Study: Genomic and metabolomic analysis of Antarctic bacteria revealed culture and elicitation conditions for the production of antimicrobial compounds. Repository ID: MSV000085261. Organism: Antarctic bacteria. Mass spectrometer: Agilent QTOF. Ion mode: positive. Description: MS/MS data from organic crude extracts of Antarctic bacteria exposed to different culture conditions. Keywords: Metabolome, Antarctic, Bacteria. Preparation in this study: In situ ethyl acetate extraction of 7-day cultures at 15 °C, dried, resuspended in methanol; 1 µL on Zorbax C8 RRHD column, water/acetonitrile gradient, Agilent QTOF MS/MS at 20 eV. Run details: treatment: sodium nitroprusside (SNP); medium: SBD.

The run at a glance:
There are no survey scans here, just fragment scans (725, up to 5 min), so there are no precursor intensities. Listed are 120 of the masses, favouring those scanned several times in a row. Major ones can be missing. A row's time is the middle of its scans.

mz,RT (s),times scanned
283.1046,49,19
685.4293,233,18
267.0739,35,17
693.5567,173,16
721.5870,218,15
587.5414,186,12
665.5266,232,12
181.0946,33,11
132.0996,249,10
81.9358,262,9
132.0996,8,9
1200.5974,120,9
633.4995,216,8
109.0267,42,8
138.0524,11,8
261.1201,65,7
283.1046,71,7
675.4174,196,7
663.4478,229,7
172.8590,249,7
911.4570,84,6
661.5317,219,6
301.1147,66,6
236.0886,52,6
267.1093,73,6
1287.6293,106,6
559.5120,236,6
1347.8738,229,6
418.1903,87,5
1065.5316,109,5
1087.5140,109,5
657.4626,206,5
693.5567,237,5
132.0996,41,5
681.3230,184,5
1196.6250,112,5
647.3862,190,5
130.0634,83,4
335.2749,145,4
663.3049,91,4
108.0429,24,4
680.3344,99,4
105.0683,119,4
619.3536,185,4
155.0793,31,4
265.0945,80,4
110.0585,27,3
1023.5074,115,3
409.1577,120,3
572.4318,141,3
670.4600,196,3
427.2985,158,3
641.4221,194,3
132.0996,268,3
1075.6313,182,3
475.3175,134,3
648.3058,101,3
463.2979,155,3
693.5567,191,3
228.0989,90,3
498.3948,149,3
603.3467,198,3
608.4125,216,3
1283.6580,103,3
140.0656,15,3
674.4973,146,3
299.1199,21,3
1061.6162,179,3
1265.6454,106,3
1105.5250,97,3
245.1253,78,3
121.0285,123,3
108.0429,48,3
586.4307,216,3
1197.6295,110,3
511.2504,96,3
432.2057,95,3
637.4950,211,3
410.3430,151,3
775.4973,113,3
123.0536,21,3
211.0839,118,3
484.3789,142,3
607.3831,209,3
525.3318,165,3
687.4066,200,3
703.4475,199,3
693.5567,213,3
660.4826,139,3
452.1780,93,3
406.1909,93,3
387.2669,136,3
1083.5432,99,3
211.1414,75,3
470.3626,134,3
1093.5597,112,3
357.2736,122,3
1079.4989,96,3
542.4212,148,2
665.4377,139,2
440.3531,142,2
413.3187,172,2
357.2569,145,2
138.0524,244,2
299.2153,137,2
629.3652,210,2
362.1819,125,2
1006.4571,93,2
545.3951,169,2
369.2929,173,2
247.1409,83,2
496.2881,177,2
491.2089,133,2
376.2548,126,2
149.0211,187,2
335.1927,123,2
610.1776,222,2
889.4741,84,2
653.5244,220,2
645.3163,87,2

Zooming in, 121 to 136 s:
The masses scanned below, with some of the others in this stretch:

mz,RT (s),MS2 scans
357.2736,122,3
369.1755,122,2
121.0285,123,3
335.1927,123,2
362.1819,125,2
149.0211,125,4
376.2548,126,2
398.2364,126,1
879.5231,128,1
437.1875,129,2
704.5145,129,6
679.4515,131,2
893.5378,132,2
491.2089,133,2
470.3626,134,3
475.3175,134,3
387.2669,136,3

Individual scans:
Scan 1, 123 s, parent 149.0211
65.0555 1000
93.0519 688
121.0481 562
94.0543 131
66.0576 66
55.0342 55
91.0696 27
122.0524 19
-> Ion formula probably C8H5O3+. A better scan would help confirm this. Some main peaks are unassigned, so the spectrum may be mixed.

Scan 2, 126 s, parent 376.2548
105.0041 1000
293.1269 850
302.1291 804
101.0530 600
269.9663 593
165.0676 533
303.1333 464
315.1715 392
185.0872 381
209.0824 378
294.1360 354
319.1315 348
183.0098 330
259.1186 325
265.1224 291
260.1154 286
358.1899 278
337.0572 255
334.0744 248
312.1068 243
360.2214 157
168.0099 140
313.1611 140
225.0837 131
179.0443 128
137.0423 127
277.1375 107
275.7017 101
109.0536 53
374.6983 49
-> Ion formula probably C21H34N3O3+. A better scan would help confirm this.

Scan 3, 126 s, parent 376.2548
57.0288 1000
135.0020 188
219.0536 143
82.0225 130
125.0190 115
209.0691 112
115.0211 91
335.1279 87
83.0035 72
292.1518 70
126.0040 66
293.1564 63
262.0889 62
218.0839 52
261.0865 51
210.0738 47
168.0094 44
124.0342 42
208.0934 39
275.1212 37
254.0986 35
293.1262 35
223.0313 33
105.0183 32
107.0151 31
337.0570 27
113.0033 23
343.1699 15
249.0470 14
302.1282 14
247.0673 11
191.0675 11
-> Ion formula probably C21H34N3O3+. A better scan would help confirm this. Some main peaks are unassigned, so the spectrum may be mixed.

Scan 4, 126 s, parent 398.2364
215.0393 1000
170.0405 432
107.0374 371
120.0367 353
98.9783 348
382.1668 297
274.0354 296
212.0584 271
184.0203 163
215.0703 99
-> Ion formula C21H33N3NaO3+; adduct and structure open. This ion alone may not settle the call.

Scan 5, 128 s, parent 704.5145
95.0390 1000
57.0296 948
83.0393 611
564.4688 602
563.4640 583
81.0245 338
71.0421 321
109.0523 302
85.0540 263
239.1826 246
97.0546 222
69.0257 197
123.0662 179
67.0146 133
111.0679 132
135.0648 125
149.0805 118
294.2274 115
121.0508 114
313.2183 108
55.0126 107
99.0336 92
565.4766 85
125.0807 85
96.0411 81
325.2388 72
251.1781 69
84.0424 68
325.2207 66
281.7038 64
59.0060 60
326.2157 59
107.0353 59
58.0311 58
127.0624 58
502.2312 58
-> Ion formula probably C38H75NO8P+. A better scan would help confirm this. Some main peaks are unassigned, so the spectrum may be mixed.

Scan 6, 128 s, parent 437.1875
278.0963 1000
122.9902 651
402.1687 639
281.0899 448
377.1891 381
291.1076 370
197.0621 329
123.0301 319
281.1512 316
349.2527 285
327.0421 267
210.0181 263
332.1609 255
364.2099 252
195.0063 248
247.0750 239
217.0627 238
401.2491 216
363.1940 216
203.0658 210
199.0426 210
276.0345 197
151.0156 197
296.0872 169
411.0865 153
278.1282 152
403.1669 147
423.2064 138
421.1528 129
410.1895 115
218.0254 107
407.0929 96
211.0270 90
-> Ion formula probably C24H30NaO6+. This ion alone may not settle the call.

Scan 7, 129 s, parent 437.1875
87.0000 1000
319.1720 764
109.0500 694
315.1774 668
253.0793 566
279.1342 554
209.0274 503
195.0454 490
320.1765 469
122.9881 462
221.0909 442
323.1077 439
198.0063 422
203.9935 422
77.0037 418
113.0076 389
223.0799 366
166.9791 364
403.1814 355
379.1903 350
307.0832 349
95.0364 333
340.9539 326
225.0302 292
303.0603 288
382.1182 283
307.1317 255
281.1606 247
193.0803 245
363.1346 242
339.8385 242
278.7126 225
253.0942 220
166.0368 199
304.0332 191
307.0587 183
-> Ion formula probably C24H30NaO6+. This ion alone may not settle the call.

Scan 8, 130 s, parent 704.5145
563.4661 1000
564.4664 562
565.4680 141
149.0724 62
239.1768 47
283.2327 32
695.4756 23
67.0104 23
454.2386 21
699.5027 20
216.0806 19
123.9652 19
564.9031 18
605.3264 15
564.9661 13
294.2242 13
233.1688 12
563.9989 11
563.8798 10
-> Ion formula probably C38H75NO8P+. A better scan would help confirm this.
Annotated peaks:
563.4661 C35H63O5+

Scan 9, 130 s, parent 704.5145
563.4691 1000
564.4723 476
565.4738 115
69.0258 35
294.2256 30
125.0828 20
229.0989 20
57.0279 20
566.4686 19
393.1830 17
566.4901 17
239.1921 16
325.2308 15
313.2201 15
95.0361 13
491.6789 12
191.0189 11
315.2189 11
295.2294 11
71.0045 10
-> Likely the lipid PE 33:1 (C38H74NO8P, [M+H]+). A better scan would help confirm this.
Annotated peaks:
563.4691 C35H63O5+

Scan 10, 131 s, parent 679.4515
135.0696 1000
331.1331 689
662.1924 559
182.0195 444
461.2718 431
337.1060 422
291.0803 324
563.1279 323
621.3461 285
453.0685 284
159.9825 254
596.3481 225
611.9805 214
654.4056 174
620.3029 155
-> Ion formula probably C33H68NaO12+. This ion alone may not settle the call.

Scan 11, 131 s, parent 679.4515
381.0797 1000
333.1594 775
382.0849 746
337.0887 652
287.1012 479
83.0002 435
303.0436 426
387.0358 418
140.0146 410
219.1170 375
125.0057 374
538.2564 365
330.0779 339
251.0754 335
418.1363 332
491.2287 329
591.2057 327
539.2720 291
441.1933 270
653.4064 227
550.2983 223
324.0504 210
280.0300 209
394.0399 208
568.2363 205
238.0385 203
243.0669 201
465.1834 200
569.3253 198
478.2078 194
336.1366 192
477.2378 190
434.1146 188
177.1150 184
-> Ion formula probably C33H68NaO12+. This ion alone may not settle the call.

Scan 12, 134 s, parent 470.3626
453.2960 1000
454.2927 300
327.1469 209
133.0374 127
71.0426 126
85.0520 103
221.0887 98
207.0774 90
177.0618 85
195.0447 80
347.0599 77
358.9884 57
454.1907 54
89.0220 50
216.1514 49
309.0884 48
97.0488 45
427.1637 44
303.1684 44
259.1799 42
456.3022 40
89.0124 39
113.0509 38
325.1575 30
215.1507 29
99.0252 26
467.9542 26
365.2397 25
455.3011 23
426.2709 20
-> Ion formula probably C23H52NO8+. A better scan would help confirm this. Some main peaks are unassigned, so the spectrum may be mixed.

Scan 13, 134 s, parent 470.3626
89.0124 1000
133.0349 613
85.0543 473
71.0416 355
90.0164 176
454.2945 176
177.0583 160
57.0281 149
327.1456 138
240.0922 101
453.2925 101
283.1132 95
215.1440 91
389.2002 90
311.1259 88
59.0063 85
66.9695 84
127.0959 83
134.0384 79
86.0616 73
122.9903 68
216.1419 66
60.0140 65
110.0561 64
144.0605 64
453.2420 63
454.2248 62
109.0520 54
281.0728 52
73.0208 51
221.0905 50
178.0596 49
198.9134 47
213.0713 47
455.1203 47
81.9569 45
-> Ion formula probably C23H52NO8+. A better scan would help confirm this. Some main peaks are unassigned, so the spectrum may be mixed.

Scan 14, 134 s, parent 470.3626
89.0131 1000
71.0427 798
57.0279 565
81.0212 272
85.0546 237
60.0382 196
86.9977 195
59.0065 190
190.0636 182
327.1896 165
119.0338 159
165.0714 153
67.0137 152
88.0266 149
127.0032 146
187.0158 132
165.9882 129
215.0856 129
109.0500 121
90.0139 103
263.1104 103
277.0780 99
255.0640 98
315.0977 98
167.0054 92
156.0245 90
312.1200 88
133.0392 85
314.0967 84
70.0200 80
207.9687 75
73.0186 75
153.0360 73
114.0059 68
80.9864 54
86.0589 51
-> Ion formula probably C23H52NO8+. A better scan would help confirm this. Some main peaks are unassigned, so the spectrum may be mixed.

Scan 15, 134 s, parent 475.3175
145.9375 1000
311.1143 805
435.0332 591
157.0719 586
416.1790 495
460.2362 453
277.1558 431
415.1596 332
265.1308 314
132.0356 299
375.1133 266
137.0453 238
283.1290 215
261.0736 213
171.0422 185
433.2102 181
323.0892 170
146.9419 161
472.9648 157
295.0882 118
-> Ion formula probably C23H48NaO8+. This ion alone may not settle the call.

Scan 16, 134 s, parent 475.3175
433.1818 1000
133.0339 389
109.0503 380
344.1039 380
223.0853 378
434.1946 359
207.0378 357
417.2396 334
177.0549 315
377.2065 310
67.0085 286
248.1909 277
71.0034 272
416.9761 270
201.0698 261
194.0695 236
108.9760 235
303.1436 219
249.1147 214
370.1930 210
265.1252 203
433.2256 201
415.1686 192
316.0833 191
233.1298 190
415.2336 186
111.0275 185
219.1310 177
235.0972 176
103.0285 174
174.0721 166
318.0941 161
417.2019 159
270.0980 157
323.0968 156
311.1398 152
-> Ion formula probably C23H48NaO8+. This ion alone may not settle the call.

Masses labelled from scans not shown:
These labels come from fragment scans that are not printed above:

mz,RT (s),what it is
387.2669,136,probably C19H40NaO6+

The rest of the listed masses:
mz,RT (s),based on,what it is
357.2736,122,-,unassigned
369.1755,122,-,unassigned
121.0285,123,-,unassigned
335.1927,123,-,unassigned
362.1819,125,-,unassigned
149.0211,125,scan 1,tentatively C8H5O3+ (the spectrum may be mixed)
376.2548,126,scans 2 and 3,tentatively C21H34N3O3+
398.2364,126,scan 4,probably C21H33N3NaO3+
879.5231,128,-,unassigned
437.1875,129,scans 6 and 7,tentatively C24H30NaO6+
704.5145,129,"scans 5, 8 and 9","likely PE 33:1, C38H74NO8P [M+H]+"
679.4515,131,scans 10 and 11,tentatively C33H68NaO12+
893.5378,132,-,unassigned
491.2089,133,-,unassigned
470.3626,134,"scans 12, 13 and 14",tentatively C23H52NO8+ (the spectrum may be mixed)
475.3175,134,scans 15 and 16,tentatively C23H48NaO8+